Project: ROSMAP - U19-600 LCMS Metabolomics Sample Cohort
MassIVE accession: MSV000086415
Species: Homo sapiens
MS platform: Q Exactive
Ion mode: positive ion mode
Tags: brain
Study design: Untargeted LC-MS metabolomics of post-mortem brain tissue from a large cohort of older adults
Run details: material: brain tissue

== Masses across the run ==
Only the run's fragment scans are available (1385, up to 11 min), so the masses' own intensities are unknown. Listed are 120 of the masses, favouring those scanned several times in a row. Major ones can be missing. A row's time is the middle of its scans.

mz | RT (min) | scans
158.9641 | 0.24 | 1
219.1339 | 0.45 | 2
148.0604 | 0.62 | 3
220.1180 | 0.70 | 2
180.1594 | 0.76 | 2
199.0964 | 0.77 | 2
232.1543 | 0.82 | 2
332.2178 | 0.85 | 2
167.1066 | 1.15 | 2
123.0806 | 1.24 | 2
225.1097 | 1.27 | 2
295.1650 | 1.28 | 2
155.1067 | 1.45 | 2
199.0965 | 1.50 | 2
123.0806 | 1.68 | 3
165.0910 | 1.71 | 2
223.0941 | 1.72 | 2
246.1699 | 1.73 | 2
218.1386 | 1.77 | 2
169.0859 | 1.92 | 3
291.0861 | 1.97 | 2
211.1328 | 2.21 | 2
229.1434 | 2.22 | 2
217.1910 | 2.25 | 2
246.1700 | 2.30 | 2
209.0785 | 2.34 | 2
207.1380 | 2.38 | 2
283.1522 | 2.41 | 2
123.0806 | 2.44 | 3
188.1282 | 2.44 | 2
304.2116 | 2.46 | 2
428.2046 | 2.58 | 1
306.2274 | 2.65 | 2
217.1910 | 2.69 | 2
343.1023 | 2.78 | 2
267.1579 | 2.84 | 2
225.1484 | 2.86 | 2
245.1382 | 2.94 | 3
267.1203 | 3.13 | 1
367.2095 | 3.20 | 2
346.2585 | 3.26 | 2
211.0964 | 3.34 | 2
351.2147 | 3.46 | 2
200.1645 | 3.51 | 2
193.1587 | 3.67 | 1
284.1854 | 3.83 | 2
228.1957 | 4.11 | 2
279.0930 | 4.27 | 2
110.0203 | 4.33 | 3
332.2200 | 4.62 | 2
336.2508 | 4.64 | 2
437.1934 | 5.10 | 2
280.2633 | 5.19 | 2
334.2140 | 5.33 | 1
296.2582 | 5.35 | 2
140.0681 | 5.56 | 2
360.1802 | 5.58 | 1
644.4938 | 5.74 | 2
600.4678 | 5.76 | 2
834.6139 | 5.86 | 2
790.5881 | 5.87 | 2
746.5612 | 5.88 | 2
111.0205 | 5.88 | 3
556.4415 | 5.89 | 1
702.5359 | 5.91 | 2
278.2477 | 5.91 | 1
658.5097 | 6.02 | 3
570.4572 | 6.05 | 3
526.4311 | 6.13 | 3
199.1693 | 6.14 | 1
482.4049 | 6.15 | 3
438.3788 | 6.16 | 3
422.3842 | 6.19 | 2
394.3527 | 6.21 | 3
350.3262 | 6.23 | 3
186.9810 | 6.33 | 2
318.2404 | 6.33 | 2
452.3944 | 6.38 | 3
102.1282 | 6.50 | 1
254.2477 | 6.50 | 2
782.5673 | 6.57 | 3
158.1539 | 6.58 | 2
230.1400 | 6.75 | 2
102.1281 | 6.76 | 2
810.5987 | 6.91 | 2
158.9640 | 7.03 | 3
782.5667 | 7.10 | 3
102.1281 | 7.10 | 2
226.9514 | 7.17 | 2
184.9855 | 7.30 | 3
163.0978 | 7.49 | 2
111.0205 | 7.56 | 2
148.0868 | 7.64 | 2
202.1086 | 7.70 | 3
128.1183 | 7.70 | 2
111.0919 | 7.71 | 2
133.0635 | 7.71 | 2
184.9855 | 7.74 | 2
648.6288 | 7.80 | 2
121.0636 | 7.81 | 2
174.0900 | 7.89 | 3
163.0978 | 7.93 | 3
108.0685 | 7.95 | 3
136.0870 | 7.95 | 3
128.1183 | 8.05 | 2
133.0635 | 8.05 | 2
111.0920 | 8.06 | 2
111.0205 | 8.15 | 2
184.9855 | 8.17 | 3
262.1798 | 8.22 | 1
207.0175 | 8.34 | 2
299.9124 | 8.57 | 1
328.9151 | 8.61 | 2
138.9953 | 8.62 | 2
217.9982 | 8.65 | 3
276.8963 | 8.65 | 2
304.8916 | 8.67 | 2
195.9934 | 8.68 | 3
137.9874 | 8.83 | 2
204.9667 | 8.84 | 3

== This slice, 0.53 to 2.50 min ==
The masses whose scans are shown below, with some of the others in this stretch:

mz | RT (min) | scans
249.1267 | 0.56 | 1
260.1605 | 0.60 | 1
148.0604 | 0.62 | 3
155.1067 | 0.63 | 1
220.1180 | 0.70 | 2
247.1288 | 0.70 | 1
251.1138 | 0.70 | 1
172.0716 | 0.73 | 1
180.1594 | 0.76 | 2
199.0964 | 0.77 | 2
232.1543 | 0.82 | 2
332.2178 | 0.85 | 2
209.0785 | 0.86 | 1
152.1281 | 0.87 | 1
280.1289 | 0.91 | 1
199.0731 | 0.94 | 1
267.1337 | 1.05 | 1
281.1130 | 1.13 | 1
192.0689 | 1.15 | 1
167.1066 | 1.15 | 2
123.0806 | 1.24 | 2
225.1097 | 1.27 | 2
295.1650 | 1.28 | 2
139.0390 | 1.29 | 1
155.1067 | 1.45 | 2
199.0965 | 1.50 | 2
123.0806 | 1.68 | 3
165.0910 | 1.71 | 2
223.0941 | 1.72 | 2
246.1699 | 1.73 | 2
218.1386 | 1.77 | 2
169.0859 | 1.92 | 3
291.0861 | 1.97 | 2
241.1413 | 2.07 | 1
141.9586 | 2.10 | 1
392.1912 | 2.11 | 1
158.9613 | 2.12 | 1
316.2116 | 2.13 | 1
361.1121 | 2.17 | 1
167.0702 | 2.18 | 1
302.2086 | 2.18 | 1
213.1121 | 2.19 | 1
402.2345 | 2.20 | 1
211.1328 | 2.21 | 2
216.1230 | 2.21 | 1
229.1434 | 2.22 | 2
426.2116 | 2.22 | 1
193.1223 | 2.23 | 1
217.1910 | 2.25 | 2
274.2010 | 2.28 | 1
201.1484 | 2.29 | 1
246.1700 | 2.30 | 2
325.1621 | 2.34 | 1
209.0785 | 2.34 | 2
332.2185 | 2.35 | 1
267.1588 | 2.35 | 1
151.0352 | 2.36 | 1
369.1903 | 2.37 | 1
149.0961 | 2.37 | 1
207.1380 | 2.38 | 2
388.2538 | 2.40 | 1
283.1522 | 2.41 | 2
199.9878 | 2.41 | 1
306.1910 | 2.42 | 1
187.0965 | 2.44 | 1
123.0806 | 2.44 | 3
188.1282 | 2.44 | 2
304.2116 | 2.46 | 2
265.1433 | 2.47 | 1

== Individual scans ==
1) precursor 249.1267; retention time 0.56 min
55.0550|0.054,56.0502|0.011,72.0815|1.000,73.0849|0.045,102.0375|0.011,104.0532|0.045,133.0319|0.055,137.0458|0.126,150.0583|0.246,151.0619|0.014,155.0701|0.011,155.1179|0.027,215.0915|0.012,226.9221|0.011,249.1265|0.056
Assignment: Level 2: C10H20N2O3S | [M+H]+ | CSCCC(NC(=O)C(N)C(C)C)C(=O)O. (Organic acids and derivatives / Carboxylic acids and derivatives).
Annotated peaks:
  55.0550 C4H7+
  56.0502 C3H6N+
  72.0815 C4H10N+ valine immonium
  104.0532 C4H10NS+
  133.0319 C5H9O2S+
  150.0583 C5H12NO2S+ loss of C5H9NO
  155.1179 C8H15N2O+ loss of C2H6O2S
  249.1265 precursor

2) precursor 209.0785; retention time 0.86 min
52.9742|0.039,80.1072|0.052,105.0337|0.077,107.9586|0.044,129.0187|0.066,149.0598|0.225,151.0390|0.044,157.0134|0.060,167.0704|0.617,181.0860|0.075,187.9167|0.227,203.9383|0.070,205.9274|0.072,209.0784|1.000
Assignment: C9H14NaO4+; most likely C9H14O4 as [M+Na]+. No structure assigned. This ion alone may not settle the call.
Annotated peaks:
  105.0337 C7H5O+
  129.0187 C5H5O4+ loss of C4H9Na
  149.0598 C9H9O2+
  167.0704 C9H11O3+
  209.0784 precursor

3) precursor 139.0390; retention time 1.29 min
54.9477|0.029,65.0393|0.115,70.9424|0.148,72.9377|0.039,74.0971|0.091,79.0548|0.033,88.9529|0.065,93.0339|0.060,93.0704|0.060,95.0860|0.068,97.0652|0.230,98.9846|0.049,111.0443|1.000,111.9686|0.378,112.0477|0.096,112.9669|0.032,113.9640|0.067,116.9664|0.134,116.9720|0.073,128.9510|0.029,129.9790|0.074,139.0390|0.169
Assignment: C7H7O3+; most likely C7H6O3 as [M+H]+. No structure assigned.
Ranked candidates for C7H6O3 [M+H]+:
  3,4-Dihydroxybenzaldehyde, O=Cc1ccc(O)c(O)c1 (0.16)
  2,3-Dihydroxybenzaldehyde, O=Cc1cccc(O)c1O (0.05)
  2,5-Dihydroxybenzaldehyde, O=Cc1cc(O)ccc1O (0.05)
  3,5-Dihydroxybenzaldehyde, O=Cc1cc(O)cc(O)c1 (0.04)
  other (0.70)
Annotated peaks:
  65.0393 C5H5+ loss of C2H2O3
  93.0339 C6H5O+ loss of CH2O2
  111.0443 C6H7O2+ loss of CO
  139.0390 precursor

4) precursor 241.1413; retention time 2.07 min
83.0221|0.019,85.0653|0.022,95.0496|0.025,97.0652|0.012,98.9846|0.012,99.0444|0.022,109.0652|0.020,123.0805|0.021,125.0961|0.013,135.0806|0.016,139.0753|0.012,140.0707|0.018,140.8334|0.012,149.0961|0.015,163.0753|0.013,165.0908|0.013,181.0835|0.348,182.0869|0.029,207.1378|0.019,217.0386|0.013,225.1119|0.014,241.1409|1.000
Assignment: Ion formula probably C11H22NaO4+.
Ranked candidates for C11H22O4 [M+Na]+:
  4-methoxy-2,4-dimethyl-6-propan-2-yloxyoxan-3-ol, COC1(C)CC(OC(C)C)OC(C)C1O (0.05)
  2-(hydroxymethyl)-4,5-dimethyl-6-propan-2-yloxyoxan-3-ol, CC(C)OC1OC(CO)C(O)C(C)C1C (0.05)
  other (0.90)
Annotated peaks:
  85.0653 C5H9O+
  95.0496 C6H7O+
  99.0444 C5H7O2+
  109.0652 C7H9O+
  123.0805 C8H11O+
  135.0806 C9H11O+
  149.0961 C10H13O+
  181.0835 C8H14NaO3+ loss of C3H8O
  241.1409 precursor

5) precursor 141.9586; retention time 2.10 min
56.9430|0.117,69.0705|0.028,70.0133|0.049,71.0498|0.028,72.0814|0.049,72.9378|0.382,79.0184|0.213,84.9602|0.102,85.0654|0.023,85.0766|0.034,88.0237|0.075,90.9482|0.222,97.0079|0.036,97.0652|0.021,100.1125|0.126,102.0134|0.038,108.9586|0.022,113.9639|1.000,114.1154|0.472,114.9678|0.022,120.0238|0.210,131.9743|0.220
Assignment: Likely inorganic or metal-containing ion.

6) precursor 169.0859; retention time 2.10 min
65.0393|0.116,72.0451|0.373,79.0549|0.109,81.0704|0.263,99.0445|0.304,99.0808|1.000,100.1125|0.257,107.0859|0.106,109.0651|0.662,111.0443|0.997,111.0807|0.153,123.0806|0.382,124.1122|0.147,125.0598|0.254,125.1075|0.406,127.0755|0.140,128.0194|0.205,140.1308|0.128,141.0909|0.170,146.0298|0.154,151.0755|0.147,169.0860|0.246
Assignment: C9H13O3+; most likely C9H12O3 as [M+H]+. No structure assigned.
Ranked candidates for C9H12O3 [M+H]+:
  methylhexahydrophthalic anhydride, CC12CCCCC1C(=O)OC2=O (0.19)
  5-methyl-3a,4,5,6,7,7a-hexahydro-2-benzofuran-1,3-dione, CC1CCC2C(=O)OC(=O)C2C1 (0.12)
  4,4-dimethyl-3-(2-oxopropylidene)oxolan-2-one, CC(=O)C=C1C(=O)OCC1(C)C (0.09)
  other (0.60)
Annotated peaks:
  65.0393 C5H5+
  79.0549 C6H7+ loss of C3H6O3
  81.0704 C6H9+ loss of C3H4O3
  99.0445 C5H7O2+ loss of C4H6O
  99.0808 C6H11O+ loss of C3H2O2
  107.0859 C8H11+ loss of CH2O3
  109.0651 C7H9O+ loss of C2H4O2
  111.0443 C6H7O2+ loss of C3H6O
  111.0807 C7H11O+ loss of C2H2O2
  123.0806 C8H11O+ loss of CH2O2
  125.0598 C7H9O2+ loss of C2H4O
  127.0755 C7H11O2+ loss of C2H2O
  141.0909 C8H13O2+ loss of CO
  151.0755 C9H11O2+ loss of H2O
  169.0860 precursor

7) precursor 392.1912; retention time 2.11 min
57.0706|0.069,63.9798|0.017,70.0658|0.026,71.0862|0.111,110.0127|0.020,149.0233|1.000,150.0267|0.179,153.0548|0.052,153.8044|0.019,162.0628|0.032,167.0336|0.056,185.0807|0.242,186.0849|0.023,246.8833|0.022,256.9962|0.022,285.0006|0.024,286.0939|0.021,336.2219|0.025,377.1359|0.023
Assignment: Ion formula probably C17H30NO9+.
Annotated peaks:
  57.0706 C4H9+
  71.0862 C5H11+
  149.0233 C8H5O3+
  153.0548 C8H9O3+
  167.0336 C8H7O4+
  185.0807 C9H13O4+

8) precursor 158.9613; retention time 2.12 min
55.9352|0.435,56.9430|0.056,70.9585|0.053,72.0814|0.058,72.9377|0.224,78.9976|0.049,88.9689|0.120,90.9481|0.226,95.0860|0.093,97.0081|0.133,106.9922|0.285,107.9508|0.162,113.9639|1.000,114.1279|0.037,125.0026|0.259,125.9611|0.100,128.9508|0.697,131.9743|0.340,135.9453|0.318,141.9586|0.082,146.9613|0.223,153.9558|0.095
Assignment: Likely salt cluster ion.

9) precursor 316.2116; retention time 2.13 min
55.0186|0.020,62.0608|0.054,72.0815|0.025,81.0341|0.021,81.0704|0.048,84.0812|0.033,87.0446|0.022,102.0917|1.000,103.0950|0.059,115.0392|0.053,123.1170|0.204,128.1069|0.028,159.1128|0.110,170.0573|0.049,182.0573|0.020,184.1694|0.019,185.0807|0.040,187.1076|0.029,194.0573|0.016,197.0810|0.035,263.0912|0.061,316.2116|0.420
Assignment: C16H30NO5+; most likely C16H29NO5 as [M+H]+. No structure assigned.
Ranked candidates for C16H29NO5 [M+H]+:
  COC(=O)CCC(=O)OCCN1C(C)(C)CC(O)CC1(C)C (0.11)
  CC1(C)CC(OC(=O)CCCC(=O)O)CC(C)(C)N1CCO (in silico) (0.03)
  COC(=O)CCC(=O)OC1CC(C)(C)N(CCO)C(C)(C)C1 (in silico) (0.03)
  other (0.83)
Annotated peaks:
  62.0608 C2H8NO+
  81.0704 C6H9+
  102.0917 C5H12NO+
  115.0392 C5H7O3+
  123.1170 C9H15+
  316.2116 precursor

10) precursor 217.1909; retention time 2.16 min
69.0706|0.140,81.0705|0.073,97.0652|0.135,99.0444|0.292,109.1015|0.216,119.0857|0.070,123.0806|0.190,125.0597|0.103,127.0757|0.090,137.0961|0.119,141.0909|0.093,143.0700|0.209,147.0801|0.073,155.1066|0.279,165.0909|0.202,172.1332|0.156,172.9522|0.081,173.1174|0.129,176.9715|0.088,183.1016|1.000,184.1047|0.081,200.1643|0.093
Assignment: Ion formula probably C11H25N2O2+. This ion alone may not settle the call. Some main peaks are unassigned, so the spectrum may be mixed.

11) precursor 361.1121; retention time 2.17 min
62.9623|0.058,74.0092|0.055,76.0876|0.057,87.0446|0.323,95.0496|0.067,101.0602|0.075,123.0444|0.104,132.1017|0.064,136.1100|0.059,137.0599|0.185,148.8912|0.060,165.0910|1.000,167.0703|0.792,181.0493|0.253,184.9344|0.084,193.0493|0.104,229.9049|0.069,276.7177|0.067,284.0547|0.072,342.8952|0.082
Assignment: C15H21O10+; most likely C15H20O10 as [M+H]+. No structure assigned. A better scan would help confirm this.
Ranked candidates for C15H20O10 [M+H]+:
  COc1cc(C(=O)OCC2OC(O)C(O)C(O)C2O)cc(OC)c1O (0.23)
  other (0.77)
Annotated peaks:
  87.0446 C4H7O2+
  95.0496 C6H7O+
  101.0602 C5H9O2+
  123.0444 C7H7O2+
  137.0599 C8H9O2+
  165.0910 C10H13O2+
  167.0703 C9H11O3+
  181.0493 C9H9O4+
  193.0493 C10H9O4+

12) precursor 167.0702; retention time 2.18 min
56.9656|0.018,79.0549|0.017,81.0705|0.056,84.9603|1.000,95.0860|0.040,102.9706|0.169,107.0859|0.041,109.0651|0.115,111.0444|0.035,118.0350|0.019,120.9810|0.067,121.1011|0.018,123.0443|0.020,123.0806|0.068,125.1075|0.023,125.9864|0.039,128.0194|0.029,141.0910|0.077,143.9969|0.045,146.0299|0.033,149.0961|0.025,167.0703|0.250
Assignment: Composition C9H11O3+; not identified further. Some main peaks are unassigned, so the spectrum may be mixed.

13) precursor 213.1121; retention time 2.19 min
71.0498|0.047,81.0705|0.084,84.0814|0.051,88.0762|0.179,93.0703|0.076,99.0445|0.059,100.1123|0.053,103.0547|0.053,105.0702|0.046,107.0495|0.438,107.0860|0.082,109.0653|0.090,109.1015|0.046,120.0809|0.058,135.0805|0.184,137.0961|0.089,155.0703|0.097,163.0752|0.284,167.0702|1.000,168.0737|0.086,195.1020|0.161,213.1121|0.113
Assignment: [M+H]+ of C11H16O4; best candidate, uncertain: 4-(3-hydroxypropyl)-2,6-dimethoxyphenol, COc1cc(CCCO)cc(OC)c1O. Class: Phenols.
Ranked candidates for C11H16O4 [M+H]+:
  4-(3-hydroxypropyl)-2,6-dimethoxyphenol, COc1cc(CCCO)cc(OC)c1O (0.64)
  other (0.36)
Annotated peaks:
  71.0498 C4H7O+
  81.0705 C6H9+
  93.0703 C7H9+
  99.0445 C5H7O2+
  103.0547 C8H7+
  105.0702 C8H9+
  107.0495 C7H7O+
  107.0860 C8H11+
  109.0653 C7H9O+
  109.1015 C8H13+
  135.0805 C9H11O+ loss of C2H6O3
  137.0961 C9H13O+ loss of C2H4O3
  155.0703 C8H11O3+ loss of C3H6O
  163.0752 C10H11O2+
  167.0702 C9H11O3+ loss of C2H6O
  195.1020 C11H15O3+ loss of H2O
  213.1121 precursor

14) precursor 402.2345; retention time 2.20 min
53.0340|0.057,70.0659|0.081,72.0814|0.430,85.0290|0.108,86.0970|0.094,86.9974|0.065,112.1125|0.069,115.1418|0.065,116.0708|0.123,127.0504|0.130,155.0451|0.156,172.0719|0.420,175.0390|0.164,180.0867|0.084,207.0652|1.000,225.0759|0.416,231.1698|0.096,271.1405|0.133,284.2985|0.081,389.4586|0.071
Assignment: Ion formula probably C17H32N5O6+.
Annotated peaks:
  70.0659 C4H8N+
  72.0814 C4H10N+
  85.0290 C4H5O2+
  86.0970 C5H12N+
  112.1125 C7H14N+
  116.0708 C5H10NO2+
  127.0504 C5H7N2O2+
  155.0451 C6H7N2O3+
  172.0719 C6H10N3O3+
  175.0390 C10H7O3+
  180.0867 C6H14NO5+
  207.0652 C11H11O4+
  225.0759 C11H13O5+
  231.1698 C11H23N2O3+
  271.1405 C11H19N4O4+

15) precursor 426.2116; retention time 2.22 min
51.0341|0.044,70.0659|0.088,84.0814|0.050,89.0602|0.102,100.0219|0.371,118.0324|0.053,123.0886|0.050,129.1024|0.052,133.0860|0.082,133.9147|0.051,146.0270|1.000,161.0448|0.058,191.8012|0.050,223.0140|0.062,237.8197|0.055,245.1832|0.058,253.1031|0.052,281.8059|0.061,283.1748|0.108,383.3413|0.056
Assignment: Ion formula probably C21H32NO8+. A better scan would help confirm this. Some main peaks are unassigned, so the spectrum may be mixed.

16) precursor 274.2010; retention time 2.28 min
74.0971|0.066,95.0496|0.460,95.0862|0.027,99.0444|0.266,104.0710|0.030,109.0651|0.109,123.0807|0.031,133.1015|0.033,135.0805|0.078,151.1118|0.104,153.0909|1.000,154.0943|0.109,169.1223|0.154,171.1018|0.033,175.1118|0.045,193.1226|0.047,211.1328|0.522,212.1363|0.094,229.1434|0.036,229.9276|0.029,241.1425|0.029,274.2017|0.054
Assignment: Ion formula probably C14H28NO4+.
Annotated peaks:
  95.0496 C6H7O+
  99.0444 C5H7O2+
  109.0651 C7H9O+
  135.0805 C9H11O+
  169.1223 C10H17O2+
  175.1118 C12H15O+
  193.1226 C12H17O2+
  211.1328 C12H19O3+
  274.2017 precursor

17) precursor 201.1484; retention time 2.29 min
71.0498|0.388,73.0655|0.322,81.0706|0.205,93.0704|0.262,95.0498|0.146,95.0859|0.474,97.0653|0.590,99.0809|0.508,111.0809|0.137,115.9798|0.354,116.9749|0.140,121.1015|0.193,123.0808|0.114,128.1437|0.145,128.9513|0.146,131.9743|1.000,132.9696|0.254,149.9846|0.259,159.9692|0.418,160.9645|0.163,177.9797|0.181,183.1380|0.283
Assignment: C11H21O3+; most likely C11H20O3 as [M+H]+. No structure assigned.
Annotated peaks:
  71.0498 C4H7O+
  73.0655 C4H9O+
  81.0706 C6H9+
  93.0704 C7H9+
  95.0498 C6H7O+
  95.0859 C7H11+
  97.0653 C6H9O+
  99.0809 C6H11O+
  111.0809 C7H11O+ loss of C4H10O2
  121.1015 C9H13+
  123.0808 C8H11O+
  183.1380 C11H19O2+ loss of H2O

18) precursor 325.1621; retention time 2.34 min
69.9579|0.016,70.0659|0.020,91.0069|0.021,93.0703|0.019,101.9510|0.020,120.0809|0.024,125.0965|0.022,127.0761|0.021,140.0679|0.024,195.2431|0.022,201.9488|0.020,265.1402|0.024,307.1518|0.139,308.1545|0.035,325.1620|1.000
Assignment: Precursor loses H2O to 307.1518. Small ions: 125.0965 C8H13O+, 120.0809 C8H10N+, 93.0703 C7H9+.

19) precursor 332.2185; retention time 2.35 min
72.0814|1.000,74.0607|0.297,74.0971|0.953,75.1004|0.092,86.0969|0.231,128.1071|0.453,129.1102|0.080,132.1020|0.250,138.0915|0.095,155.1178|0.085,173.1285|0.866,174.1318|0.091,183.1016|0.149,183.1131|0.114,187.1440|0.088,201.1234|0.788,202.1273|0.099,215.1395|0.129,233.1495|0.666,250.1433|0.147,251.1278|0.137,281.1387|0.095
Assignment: C15H30N3O5+; most likely C15H29N3O5 as [M+H]+. No structure assigned. Class: Polypeptides.
Ranked candidates for C15H29N3O5 [M+H]+:
  Val-Thr-Leu, CC(C)CC(NC(=O)C(NC(=O)C(N)C(C)C)C(C)O)C(=O)O (0.16)
  Val-Thr-Ile, CCC(C)C(NC(=O)C(NC(=O)C(N)C(C)C)C(C)O)C(=O)O (0.06)
  other (0.78)
Annotated peaks:
  72.0814 C4H10N+
  74.0607 C3H8NO+
  74.0971 C4H12N+
  86.0969 C5H12N+
  128.1071 C7H14NO+
  132.1020 C6H14NO2+
  138.0915 C8H12NO+
  155.1178 C8H15N2O+
  173.1285 C8H17N2O2+
  183.1016 C10H15O3+
  183.1131 C9H15N2O2+
  187.1440 C9H19N2O2+
  201.1234 C9H17N2O3+
  215.1395 C10H19N2O3+
  233.1495 C10H21N2O4+ loss of C5H9NO
  250.1433 C14H20NO3+

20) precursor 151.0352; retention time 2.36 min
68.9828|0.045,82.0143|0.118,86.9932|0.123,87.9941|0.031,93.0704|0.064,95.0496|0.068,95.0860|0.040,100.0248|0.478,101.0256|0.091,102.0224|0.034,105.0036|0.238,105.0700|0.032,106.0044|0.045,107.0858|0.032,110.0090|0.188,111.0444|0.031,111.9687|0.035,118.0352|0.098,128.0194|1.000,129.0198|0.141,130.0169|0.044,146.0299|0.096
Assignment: Likely magnesium adduct ion: MgC5H7N2O2+.

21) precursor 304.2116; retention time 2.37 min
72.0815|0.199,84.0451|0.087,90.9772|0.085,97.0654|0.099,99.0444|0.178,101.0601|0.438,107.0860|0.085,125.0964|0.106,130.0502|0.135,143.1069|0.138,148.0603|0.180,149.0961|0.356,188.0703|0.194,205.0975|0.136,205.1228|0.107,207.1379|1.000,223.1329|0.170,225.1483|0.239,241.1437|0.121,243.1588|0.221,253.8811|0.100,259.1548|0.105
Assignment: C15H30NO5+; most likely C15H26O5 as [M+NH4]+. No structure assigned.
Annotated peaks:
  97.0654 C6H9O+
  99.0444 C5H7O2+
  101.0601 C5H9O2+
  107.0860 C8H11+
  125.0964 C8H13O+
  143.1069 C8H15O2+
  149.0961 C10H13O+
  205.1228 C13H17O2+
  207.1379 C13H19O2+
  223.1329 C13H19O3+
  225.1483 C13H21O3+
  241.1437 C13H21O4+
  243.1588 C13H23O4+ loss of C2H7NO
  259.1548 C13H23O5+ loss of C2H7N

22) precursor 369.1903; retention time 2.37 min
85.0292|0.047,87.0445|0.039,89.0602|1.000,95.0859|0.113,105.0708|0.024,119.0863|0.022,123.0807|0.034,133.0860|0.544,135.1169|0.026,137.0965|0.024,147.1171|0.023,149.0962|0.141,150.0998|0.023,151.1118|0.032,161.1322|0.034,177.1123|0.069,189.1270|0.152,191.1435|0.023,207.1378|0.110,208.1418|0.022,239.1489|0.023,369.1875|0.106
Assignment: Ion formula probably C19H29O7+. This ion alone may not settle the call.
Annotated peaks:
  85.0292 C4H5O2+
  89.0602 C4H9O2+
  95.0859 C7H11+
  133.0860 C6H13O3+
  149.0962 C10H13O+
  177.1123 C8H17O4+
  189.1270 C13H17O+
  207.1378 C13H19O2+
  369.1875 precursor

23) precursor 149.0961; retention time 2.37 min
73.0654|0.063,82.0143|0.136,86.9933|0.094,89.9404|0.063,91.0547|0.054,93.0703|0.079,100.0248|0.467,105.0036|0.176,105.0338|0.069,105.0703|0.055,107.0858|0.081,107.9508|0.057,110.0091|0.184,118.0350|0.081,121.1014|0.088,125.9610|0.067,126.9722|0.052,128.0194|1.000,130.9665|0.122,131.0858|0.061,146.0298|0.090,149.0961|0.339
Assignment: Ion formula probably C10H13O+. Some main peaks are unassigned, so the spectrum may be mixed.

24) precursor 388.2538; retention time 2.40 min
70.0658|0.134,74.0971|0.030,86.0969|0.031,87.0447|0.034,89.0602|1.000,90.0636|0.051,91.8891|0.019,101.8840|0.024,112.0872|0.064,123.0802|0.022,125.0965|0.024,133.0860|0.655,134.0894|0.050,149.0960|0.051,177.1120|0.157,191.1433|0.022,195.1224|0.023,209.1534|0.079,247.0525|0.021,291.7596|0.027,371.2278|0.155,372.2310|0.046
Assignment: Likely Octaethylene glycol, OCCOCCOCCOCCOCCOCCOCCOCCO (C16H34O9, [M+NH4]+). Class: Organooxygen compounds.
Ranked candidates for C16H34O9 [M+NH4]+:
  Octaethylene glycol, OCCOCCOCCOCCOCCOCCOCCOCCO (0.88)
  other (0.12)
Annotated peaks:
  89.0602 C4H9O2+
  133.0860 C6H13O3+
  149.0960 C10H13O+
  177.1120 C8H17O4+
  209.1534 C13H21O2+
  371.2278 C16H35O9+ loss of NH3

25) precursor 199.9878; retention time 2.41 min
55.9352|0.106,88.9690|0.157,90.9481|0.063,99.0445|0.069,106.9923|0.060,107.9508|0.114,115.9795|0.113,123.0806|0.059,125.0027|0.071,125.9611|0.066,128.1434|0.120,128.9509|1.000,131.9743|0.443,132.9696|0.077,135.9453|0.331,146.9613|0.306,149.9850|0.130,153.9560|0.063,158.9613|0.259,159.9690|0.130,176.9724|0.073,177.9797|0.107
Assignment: Likely inorganic or metal-containing ion.

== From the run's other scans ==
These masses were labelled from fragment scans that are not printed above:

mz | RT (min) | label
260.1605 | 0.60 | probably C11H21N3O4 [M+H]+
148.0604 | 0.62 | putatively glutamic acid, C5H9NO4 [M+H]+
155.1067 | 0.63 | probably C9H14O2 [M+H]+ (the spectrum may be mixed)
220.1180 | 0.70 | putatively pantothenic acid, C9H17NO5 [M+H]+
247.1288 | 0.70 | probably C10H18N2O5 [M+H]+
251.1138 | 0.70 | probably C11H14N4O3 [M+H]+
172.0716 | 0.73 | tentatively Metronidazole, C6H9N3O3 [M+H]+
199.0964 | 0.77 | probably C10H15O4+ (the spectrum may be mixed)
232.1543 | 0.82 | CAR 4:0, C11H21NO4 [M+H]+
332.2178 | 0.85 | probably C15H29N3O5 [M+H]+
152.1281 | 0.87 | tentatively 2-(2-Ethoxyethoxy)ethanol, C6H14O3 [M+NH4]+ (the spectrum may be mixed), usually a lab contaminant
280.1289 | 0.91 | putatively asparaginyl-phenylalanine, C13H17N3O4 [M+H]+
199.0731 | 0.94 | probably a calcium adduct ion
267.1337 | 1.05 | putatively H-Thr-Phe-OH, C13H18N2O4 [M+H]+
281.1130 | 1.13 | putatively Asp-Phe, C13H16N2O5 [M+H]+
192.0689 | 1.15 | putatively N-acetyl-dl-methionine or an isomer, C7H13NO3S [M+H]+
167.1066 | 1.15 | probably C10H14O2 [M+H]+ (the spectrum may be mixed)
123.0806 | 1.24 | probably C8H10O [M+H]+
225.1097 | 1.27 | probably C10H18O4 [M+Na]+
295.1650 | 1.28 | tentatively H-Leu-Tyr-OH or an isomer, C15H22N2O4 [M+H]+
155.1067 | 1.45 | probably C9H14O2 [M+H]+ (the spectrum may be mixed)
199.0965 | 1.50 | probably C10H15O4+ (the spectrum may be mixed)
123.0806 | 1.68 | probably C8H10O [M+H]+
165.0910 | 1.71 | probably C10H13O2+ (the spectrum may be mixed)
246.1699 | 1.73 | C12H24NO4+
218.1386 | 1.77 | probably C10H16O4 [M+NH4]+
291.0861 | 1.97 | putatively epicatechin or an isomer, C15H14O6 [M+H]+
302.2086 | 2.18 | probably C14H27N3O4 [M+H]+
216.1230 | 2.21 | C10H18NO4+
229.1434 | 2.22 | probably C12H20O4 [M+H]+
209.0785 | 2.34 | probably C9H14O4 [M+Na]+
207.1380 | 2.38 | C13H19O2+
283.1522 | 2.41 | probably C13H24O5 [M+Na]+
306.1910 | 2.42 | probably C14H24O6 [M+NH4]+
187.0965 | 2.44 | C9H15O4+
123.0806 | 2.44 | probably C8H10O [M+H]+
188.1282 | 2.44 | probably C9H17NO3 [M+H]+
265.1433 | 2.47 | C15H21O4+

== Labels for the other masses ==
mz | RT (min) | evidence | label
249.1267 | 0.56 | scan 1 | putatively CSCCC(NC(=O)C(N)C(C)C)C(=O)O, C10H20N2O3S [M+H]+
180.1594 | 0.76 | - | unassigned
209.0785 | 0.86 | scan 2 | probably C9H14O4 [M+Na]+
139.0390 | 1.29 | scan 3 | probably C7H6O3 [M+H]+
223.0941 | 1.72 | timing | probably [M+Na]+ of the molecule that gives 218.1386 (C10H16O4)
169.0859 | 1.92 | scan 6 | probably C9H12O3 [M+H]+
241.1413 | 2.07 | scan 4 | tentatively C11H22NaO4+
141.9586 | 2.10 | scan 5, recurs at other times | probably an inorganic or metal-containing ion (perhaps background, or a peak's tail)
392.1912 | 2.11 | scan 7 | tentatively C17H30NO9+
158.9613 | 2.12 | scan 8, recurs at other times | probably a salt cluster ion (perhaps background, or a peak's tail)
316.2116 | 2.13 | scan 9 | probably C16H29NO5 [M+H]+
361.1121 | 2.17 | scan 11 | probably C15H20O10 [M+H]+
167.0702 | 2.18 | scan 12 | probably C9H11O3+ (the spectrum may be mixed)
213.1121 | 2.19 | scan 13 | tentatively 4-(3-hydroxypropyl)-2,6-dimethoxyphenol, C11H16O4 [M+H]+
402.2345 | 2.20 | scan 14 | tentatively C17H32N5O6+
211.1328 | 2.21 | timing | probably [M+H-H2O]+ of the molecule that gives 229.1434 (C12H20O4)
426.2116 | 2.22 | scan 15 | tentatively C21H32NO8+ (the spectrum may be mixed)
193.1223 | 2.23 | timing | probably [M+H-2H2O]+ of the molecule that gives 229.1434 (C12H20O4)
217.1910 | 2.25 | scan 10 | tentatively C11H25N2O2+ (the spectrum may be mixed)
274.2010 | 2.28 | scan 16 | tentatively C14H28NO4+
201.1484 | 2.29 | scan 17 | probably C11H20O3 [M+H]+
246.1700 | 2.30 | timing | probably [M+NH4]+ of the molecule that gives 229.1434 (C12H20O4)
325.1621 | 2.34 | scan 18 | unassigned
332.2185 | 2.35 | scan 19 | probably C15H29N3O5 [M+H]+
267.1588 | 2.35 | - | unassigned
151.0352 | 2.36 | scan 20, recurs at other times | probably a magnesium adduct ion (perhaps background, or a peak's tail)
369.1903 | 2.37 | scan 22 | tentatively C19H29O7+
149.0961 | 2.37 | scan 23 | tentatively C10H13O+ (the spectrum may be mixed)
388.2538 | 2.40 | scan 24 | likely Octaethylene glycol, C16H34O9 [M+NH4]+, usually a lab contaminant
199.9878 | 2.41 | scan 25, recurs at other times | probably an inorganic or metal-containing ion (perhaps background, or a peak's tail)
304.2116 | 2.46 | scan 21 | probably C15H26O5 [M+NH4]+

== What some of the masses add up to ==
- At 1.77 min, 2 masses probably come from one molecule, C10H16O4: 218.1386 [M+NH4]+ and 223.0941 [M+Na]+.
- At 2.22 min, 4 masses probably come from one molecule, C12H20O4: 229.1434 [M+H]+, 246.1700 [M+NH4]+, 211.1328 [M+H-H2O]+ and 193.1223 [M+H-2H2O]+.